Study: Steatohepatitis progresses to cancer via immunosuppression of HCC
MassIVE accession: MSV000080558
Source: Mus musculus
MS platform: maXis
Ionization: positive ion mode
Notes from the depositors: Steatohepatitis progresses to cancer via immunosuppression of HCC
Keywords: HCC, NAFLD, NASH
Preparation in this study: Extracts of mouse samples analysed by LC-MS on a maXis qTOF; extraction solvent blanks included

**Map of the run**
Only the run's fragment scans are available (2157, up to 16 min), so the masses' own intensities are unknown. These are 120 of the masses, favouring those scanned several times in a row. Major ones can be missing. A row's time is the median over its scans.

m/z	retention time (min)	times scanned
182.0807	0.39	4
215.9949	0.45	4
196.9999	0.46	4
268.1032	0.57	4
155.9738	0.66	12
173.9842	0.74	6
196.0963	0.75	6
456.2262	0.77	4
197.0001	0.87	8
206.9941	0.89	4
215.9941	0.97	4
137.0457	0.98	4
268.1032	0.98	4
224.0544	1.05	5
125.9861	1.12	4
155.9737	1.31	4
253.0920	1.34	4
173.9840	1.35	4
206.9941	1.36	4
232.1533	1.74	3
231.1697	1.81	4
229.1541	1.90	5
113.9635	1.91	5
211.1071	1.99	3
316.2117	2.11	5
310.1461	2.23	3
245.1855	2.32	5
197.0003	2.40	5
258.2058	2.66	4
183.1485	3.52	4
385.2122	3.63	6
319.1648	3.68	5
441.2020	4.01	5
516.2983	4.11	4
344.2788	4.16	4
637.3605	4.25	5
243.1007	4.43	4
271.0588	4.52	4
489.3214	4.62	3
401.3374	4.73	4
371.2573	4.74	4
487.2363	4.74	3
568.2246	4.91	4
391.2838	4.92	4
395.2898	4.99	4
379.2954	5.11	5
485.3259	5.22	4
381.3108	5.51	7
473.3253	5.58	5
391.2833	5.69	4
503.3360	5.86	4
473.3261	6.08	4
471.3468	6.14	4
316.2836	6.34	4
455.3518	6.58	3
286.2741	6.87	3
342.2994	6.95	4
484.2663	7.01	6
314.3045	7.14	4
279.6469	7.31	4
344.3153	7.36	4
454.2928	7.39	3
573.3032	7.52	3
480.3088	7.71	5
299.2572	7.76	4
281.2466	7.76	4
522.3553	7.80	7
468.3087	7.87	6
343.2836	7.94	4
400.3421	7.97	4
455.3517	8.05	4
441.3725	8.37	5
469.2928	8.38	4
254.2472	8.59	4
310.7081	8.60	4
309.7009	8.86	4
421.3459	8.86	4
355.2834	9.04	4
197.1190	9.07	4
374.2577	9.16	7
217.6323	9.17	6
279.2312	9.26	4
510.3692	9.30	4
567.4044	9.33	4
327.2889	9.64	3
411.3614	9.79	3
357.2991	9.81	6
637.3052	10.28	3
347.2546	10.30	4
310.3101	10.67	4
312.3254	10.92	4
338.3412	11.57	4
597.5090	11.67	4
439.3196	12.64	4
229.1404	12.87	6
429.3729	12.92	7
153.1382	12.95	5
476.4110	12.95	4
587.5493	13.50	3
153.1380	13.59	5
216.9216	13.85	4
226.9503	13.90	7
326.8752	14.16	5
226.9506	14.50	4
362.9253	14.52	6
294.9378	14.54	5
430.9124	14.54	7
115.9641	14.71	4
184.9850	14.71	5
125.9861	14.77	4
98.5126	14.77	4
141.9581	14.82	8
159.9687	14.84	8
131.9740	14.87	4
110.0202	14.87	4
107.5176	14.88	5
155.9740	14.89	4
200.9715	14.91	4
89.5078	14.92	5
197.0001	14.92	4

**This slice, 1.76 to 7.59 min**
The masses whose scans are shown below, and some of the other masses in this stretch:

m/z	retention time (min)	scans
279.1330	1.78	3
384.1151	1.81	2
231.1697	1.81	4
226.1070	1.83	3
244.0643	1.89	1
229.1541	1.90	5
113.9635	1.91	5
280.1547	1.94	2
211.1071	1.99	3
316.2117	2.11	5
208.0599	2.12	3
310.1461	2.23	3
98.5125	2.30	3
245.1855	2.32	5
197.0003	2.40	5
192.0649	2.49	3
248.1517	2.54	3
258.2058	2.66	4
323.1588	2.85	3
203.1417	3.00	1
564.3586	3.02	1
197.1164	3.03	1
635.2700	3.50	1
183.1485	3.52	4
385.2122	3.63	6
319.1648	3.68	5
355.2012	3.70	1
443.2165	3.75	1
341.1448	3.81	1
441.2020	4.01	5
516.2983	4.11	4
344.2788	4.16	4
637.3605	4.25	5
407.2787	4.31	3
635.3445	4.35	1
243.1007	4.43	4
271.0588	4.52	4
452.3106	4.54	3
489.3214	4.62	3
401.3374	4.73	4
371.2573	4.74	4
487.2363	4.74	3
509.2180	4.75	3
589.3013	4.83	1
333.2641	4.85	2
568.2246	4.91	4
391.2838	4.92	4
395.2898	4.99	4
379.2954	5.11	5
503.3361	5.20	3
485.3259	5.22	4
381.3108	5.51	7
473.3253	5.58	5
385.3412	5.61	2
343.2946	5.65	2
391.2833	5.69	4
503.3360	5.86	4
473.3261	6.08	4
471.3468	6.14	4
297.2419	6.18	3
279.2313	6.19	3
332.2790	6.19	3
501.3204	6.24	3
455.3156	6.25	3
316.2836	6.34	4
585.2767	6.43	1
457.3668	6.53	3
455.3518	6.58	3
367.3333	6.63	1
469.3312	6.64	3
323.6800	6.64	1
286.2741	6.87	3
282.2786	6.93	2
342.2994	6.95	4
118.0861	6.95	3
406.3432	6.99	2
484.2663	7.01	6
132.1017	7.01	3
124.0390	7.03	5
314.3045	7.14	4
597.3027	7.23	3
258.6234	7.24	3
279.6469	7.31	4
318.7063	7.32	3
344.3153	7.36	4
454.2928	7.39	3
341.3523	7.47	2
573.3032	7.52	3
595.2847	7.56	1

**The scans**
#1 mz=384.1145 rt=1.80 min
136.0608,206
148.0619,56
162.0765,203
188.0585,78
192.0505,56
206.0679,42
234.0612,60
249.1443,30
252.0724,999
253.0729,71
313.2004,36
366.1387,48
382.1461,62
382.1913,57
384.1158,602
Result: [M+H]+ of C14H17N5O8. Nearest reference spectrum S-N6-succinyladenosine, C(C(=O)O)C(Nc1ncnc2c1ncn2C1OC(CO)C(O)C1O)C(=O)O; the fit is partial, so an isomer is as likely.
Annotated peaks:
  384.1158 C14H18N5O8+ precursor
  252.0724 C9H10N5O4+
  206.0679 C8H8N5O2+
  148.0619 C6H6N5+

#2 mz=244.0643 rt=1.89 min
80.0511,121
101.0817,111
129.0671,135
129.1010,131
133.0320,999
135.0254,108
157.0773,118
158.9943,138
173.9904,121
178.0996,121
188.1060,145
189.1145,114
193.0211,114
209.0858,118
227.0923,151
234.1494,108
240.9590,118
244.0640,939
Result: Unknown.

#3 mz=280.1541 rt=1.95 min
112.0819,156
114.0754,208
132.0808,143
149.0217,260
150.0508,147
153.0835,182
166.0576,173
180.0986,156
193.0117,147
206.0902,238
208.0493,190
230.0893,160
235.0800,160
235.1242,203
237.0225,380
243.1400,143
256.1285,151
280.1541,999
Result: Ion formula probably C15H22NO4+. A better scan would help confirm this. Some main peaks are unassigned, so the spectrum may be mixed.

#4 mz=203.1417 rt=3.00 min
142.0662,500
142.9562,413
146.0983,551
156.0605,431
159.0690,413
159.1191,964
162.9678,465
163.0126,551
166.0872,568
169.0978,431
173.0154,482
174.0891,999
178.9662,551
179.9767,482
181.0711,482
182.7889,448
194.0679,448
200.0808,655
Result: Ion formula probably C14H19O+. A better scan would help confirm this. Some main peaks are unassigned, so the spectrum may be mixed.

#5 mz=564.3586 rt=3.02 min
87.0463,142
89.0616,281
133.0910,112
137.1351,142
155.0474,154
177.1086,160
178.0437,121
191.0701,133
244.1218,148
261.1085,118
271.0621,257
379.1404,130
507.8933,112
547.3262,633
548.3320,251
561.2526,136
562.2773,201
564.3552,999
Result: Ion formula probably C24H54NO13+. A better scan would help confirm this.

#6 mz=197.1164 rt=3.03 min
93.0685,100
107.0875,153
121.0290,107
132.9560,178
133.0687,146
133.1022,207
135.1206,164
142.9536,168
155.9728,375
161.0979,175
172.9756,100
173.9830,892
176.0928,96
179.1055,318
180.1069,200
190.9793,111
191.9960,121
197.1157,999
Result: Ion formula probably C11H17O3+. Some main peaks are unassigned, so the spectrum may be mixed.

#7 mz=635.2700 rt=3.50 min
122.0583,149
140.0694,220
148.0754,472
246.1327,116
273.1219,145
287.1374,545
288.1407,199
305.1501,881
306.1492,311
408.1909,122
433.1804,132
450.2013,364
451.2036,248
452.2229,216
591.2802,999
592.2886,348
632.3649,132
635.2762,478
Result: Likely formula C33H38N4O9 ([M+H]+, ion C33H39N4O9+). Class: Tetrapyrroles and derivatives.
Annotated peaks:
  635.2762 C33H39N4O9+ precursor
  591.2802 C32H39N4O7+
  452.2229 C30H30NO3+
  451.2036 C32H25N3+•
  450.2013 C25H28N3O5+
  433.1804 C30H25O3+
  408.1909 C23H26N3O4+
  306.1492 C20H20NO2+
  305.1501 C16H21N2O4+
  287.1374 C16H19N2O3+
  273.1219 C15H17N2O3+
  246.1327 C11H20NO5+
  148.0754 C9H10NO+
  140.0694 C5H8N4O+•
  122.0583 C5H6N4+•

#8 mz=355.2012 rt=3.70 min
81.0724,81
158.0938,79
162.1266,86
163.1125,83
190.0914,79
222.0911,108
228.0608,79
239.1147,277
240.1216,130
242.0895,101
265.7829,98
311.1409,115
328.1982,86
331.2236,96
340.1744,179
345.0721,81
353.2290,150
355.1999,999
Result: Ion formula probably C21H27N2O3+. A better scan would help confirm this.

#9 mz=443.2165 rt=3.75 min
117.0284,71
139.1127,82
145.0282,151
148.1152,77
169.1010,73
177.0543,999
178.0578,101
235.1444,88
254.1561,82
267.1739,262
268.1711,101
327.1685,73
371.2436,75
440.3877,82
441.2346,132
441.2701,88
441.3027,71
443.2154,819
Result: Ion formula probably C24H31N2O6+.
Annotated peaks:
  443.2154 C24H31N2O6+ precursor
  327.1685 C19H23N2O3+
  267.1739 C19H23O+
  235.1444 C13H19N2O2+
  177.0543 C10H9O3+
  169.1010 C13H13+
  145.0282 C9H5O2+
  117.0284 C3H5N2O3+

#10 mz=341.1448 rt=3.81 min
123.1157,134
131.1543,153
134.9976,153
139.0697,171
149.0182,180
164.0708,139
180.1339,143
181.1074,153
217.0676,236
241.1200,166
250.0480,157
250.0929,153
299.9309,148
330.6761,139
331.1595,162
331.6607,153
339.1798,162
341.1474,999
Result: Ion formula probably C17H22N2NaO4+. Another ion of the same compound would help confirm this.

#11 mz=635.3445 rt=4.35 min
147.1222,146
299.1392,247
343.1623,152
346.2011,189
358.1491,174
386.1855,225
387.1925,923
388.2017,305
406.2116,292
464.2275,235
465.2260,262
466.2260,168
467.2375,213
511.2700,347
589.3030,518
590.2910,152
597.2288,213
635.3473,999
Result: Mass differences fit C2H6O to 589.3030.

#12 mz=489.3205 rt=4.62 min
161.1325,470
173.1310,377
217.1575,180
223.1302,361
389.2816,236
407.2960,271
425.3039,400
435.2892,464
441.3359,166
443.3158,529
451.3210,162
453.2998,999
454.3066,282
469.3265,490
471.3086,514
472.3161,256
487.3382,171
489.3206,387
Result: Ion formula C29H45O6+; adduct and structure open.
Structure candidates for C29H44O6 [M+H]+, most likely first:
  CC1(C)CCC2(C(=O)O)CCC3=C(CCC4C3(C)CCC3C4(C)CC(O)C(O)C3(C)C(=O)O)C2C1: 12%
  none of these: 88%
Annotated peaks:
  489.3206 C29H45O6+ precursor
  472.3161 C29H44O5+•
  471.3086 C29H43O5+
  454.3066 C29H42O4+•
  453.2998 C29H41O4+
  443.3158 C28H43O4+
  435.2892 C29H39O3+
  425.3039 C28H41O3+
  407.2960 C28H39O2+
  389.2816 C28H37O+
  217.1575 C15H21O+
  161.1325 C12H17+

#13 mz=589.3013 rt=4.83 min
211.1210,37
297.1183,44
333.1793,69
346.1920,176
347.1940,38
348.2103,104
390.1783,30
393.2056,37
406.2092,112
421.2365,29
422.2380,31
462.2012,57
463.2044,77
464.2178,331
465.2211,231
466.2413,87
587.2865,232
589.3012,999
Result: Likely formula C33H40N4O6 ([M+H]+, ion C33H41N4O6+).
Structure candidates for C33H40N4O6 [M+H]+, most likely first:
  CC=C1C(=Cc2[nH]c(C=C3N=C(CC4NC(=O)C(CC)=C4C)C(C)=C3CCC(=O)O)c(CCC(=O)O)c2C)NC(=O)C1C (in silico): 11%
  none of these: 89%
Annotated peaks:
  589.3012 C33H41N4O6+ precursor
  464.2178 C26H30N3O5+
  462.2012 C26H28N3O5+
  406.2092 C21H30N2O6+•
  346.1920 C22H24N3O+
  333.1793 C18H25N2O4+
  297.1183 C12H17N4O5+
  211.1210 C11H17NO3+•

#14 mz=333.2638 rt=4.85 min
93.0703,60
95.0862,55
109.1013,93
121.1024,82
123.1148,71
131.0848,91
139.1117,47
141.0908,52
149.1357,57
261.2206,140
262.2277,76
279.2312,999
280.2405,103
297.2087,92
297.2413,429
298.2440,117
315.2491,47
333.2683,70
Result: Likely formula C18H36O5 ([M+H]+, ion C18H37O5+). Class: Fatty Acyls.
Annotated peaks:
  297.2413 C18H33O3+
  279.2312 C18H31O2+
  261.2206 C18H29O+
  141.0908 C8H13O2+
  139.1117 C9H15O+
  131.0848 C10H11+
  109.1013 C8H13+
  95.0862 C7H11+
  93.0703 C7H9+

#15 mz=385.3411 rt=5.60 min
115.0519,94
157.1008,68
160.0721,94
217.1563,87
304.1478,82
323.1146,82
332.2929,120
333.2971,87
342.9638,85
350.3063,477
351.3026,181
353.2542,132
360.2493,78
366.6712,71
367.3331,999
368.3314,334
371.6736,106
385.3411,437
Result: Ion formula C22H45N2O3+; adduct and structure open.
Annotated peaks:
  385.3411 C22H45N2O3+ precursor
  367.3331 C22H43N2O2+
  350.3063 C22H40NO2+
  332.2929 C22H38NO+
  157.1008 C12H13+

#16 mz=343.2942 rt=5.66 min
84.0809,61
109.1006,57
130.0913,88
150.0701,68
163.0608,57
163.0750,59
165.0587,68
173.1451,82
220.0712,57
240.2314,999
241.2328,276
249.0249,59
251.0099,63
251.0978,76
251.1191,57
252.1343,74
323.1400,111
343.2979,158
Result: Ion formula C19H39N2O3+; adduct and structure open.
Annotated peaks:
  343.2979 C19H39N2O3+ precursor
  240.2314 C15H30NO+
  163.0750 C10H11O2+
  109.1006 C8H13+
  84.0809 C5H10N+

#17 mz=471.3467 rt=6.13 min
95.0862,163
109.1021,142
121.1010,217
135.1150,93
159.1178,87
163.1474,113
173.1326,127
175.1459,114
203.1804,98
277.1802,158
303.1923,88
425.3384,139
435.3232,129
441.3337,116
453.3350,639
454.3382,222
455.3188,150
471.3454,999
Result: Ion formula C30H47O4+; adduct and structure open.
Annotated peaks:
  471.3454 C30H47O4+ precursor
  453.3350 C30H45O3+
  441.3337 C29H45O3+
  435.3232 C30H43O2+
  277.1802 C17H25O3+
  173.1326 C13H17+
  163.1474 C12H19+
  121.1010 C9H13+
  95.0862 C7H11+

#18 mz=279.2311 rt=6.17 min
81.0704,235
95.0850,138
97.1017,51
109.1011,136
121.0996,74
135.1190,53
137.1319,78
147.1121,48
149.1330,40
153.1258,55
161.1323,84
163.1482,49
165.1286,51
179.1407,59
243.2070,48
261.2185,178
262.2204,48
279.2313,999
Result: Ion formula C18H31O2+; adduct and structure open.
Annotated peaks:
  279.2313 C18H31O2+ precursor
  163.1482 C12H19+
  161.1323 C12H17+
  149.1330 C11H17+
  137.1319 C10H17+
  109.1011 C8H13+
  97.1017 C7H13+
  95.0850 C7H11+
  81.0704 C6H9+

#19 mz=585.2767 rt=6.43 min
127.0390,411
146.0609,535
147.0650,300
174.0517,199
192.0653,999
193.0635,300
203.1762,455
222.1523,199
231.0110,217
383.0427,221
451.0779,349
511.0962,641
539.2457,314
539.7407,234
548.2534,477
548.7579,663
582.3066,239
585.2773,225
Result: Small ions: 127.0390 C6H7O3+.

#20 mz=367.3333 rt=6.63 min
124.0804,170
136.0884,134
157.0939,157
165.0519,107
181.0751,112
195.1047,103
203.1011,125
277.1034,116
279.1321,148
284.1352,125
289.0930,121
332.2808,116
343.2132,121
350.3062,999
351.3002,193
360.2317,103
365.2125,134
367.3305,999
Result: Ion formula probably C22H43N2O2+. A better scan would help confirm this.

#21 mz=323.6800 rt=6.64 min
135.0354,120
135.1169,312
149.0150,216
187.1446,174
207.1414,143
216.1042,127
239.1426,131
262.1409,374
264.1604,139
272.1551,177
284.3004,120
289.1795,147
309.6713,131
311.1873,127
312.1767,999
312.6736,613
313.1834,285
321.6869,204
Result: Not annotated.

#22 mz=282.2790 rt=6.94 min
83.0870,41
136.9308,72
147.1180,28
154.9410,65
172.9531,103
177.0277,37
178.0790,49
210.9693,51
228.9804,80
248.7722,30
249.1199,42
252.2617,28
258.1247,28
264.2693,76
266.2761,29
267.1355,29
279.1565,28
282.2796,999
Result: Ion formula probably C18H36NO+.

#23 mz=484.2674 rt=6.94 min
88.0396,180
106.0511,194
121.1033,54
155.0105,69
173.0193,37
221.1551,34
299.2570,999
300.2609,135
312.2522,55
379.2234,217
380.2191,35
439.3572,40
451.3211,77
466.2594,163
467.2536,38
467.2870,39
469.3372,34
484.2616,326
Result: Tentatively the lipid LPS 15:0 (C21H42NO9P, [M+H]+). A better scan would help confirm this.
Annotated peaks:
  484.2616 C21H43NO9P+ precursor
  379.2234 C18H36O6P+
  312.2522 C18H34NO3+
  299.2570 C18H35O3+
  155.0105 C3H8O5P+
  88.0396 C3H6NO2+

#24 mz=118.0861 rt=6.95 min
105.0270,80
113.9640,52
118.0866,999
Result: Ion formula probably C5H12NO2+. A better scan would help confirm this.

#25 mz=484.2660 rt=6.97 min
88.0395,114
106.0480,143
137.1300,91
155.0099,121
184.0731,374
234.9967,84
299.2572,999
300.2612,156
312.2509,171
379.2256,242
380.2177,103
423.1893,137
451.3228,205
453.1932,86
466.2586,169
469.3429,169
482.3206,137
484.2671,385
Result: Tentatively the lipid LPS 15:0 (C21H42NO9P, [M+H]+).
Annotated peaks:
  484.2671 C21H43NO9P+ precursor
  380.2177 C17H35NO6P+
  379.2256 C18H36O6P+
  299.2572 C18H35O3+
  184.0731 C5H15NO4P+
  155.0099 C3H8O5P+
  88.0395 C3H6NO2+

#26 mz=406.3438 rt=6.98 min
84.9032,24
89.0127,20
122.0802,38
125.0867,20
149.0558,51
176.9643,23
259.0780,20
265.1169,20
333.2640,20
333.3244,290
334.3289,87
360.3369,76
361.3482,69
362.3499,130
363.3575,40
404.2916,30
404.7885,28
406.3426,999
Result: Ion formula probably C24H44N3O2+. A better scan would help confirm this.

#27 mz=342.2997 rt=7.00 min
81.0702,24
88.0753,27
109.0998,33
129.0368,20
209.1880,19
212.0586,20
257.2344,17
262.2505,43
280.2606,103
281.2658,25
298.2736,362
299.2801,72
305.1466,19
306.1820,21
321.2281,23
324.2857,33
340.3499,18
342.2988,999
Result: Ion formula C20H40NO3+; adduct and structure open. A better scan would help confirm this.
Annotated peaks:
  342.2988 C20H40NO3+ precursor
  298.2736 C18H36NO2+
  88.0753 C4H10NO+
  81.0702 C6H9+

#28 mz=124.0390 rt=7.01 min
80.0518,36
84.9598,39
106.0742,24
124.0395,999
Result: Ion formula probably C6H6NO2+.

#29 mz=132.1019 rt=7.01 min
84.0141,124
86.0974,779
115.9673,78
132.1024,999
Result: Ion formula C6H14NO2+; adduct and structure open.

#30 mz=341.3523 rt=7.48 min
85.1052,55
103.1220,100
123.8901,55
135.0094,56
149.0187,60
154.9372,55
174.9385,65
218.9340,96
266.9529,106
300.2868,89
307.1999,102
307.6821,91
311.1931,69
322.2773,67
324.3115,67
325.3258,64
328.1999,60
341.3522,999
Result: Ion formula probably C21H45N2O+. A better scan would help confirm this.

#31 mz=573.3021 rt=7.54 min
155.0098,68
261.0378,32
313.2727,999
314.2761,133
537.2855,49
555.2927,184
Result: Likely the lipid LPI 16:0 (C25H49O12P, [M+H]+).
Annotated peaks:
  555.2927 C25H48O11P+
  313.2727 C19H37O3+
  155.0098 C3H8O5P+

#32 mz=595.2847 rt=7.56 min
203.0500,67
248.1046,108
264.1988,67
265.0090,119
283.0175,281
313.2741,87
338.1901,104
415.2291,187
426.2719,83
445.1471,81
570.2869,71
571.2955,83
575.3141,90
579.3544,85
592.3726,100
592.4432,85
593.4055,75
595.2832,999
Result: Comes out with scan 31, and together they fit one molecule, C25H49O12P, as [M+H]+ there and [M+Na]+ here. So this ion is probably C25H49NaO12P+.

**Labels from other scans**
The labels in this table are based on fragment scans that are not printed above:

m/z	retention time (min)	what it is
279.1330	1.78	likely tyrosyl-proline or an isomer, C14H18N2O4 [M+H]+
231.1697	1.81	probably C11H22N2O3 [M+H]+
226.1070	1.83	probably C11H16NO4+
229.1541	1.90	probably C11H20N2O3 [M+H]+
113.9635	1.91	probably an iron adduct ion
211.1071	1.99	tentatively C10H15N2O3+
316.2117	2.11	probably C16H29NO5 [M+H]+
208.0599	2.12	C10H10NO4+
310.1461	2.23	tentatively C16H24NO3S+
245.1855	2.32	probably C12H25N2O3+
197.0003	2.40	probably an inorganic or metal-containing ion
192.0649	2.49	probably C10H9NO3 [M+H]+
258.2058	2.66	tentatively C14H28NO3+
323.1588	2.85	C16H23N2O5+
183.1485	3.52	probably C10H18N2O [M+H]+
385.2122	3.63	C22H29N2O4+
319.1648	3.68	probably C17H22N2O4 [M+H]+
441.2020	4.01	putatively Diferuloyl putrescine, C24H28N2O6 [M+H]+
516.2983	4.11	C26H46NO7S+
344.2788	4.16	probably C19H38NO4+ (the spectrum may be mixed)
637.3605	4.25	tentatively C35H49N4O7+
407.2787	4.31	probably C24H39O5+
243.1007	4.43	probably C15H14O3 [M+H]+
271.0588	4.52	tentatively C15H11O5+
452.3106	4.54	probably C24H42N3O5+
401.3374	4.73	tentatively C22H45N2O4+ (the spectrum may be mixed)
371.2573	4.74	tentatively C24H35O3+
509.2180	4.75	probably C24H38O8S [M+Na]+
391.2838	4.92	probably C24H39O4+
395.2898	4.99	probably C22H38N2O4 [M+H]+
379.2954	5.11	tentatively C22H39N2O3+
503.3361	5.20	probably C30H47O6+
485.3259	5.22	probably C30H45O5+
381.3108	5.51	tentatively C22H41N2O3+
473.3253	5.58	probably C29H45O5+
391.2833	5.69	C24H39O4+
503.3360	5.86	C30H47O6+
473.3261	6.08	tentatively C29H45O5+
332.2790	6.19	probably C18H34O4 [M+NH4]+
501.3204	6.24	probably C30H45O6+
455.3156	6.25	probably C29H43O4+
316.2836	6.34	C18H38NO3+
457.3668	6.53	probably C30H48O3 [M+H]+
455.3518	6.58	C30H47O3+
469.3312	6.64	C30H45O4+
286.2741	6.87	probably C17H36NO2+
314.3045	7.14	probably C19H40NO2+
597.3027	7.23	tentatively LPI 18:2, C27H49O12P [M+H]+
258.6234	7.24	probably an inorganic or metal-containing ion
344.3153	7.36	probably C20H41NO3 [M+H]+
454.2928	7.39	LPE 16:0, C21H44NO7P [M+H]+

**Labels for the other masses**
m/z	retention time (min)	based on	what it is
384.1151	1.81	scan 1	tentatively S-N6-succinyladenosine or an isomer, C14H17N5O8 [M+H]+
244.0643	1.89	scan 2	unknown
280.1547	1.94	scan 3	tentatively C15H22NO4+ (the spectrum may be mixed)
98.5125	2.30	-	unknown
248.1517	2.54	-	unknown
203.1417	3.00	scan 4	tentatively C14H19O+ (the spectrum may be mixed)
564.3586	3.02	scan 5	tentatively C24H54NO13+
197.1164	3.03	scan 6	tentatively C11H17O3+ (the spectrum may be mixed)
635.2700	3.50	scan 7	probably C33H38N4O9 [M+H]+
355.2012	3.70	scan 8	tentatively C21H27N2O3+
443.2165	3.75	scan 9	tentatively C24H31N2O6+
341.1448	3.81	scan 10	tentatively C17H22N2NaO4+
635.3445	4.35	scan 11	unknown
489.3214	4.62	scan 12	C29H45O6+
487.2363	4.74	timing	probably [M+H]+ of the molecule that gives 509.2180 (C24H38O8S)
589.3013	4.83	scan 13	probably C33H40N4O6 [M+H]+
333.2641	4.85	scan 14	probably C18H36O5 [M+H]+
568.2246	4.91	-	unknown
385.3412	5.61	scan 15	C22H45N2O3+
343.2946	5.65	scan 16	C19H39N2O3+
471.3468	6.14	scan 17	C30H47O4+
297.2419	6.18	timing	probably [M+H-H2O]+ of the molecule that gives 332.2790 (C18H34O4)
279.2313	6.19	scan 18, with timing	probably [M+H-2H2O]+ of the molecule that gives 332.2790 (C18H34O4)
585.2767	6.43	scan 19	unknown
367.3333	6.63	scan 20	tentatively C22H43N2O2+
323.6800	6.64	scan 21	unknown
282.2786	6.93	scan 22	tentatively C18H36NO+
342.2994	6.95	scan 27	probably C20H40NO3+
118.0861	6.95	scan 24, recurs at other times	tentatively C5H12NO2+ (perhaps background, or a peak's tail)
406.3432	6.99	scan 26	tentatively C24H44N3O2+
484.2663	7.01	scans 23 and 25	tentatively LPS 15:0, C21H42NO9P [M+H]+
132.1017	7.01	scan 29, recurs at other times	probably C6H14NO2+ (perhaps background, or a peak's tail)
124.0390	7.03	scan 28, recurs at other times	tentatively C6H6NO2+ (perhaps background, or a peak's tail)
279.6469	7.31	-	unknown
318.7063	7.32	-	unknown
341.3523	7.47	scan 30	tentatively C21H45N2O+
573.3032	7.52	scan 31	likely LPI 16:0, C25H49O12P [M+H]+
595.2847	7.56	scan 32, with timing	probably [M+Na]+ of the molecule that gives 573.3032 (likely LPI 16:0)

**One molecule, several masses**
- At 4.75 min, 2 masses probably come from one molecule, C24H38O8S: 509.2180 [M+Na]+ and 487.2363 [M+H]+.
- At 6.19 min, 3 masses probably come from one molecule, C18H34O4: 332.2790 [M+NH4]+, 297.2419 [M+H-H2O]+ and 279.2313 [M+H-2H2O]+.
- At 7.52 min, 2 masses probably come from one molecule, likely LPI 16:0 (C25H49O12P): 573.3032 [M+H]+ and 595.2847 [M+Na]+.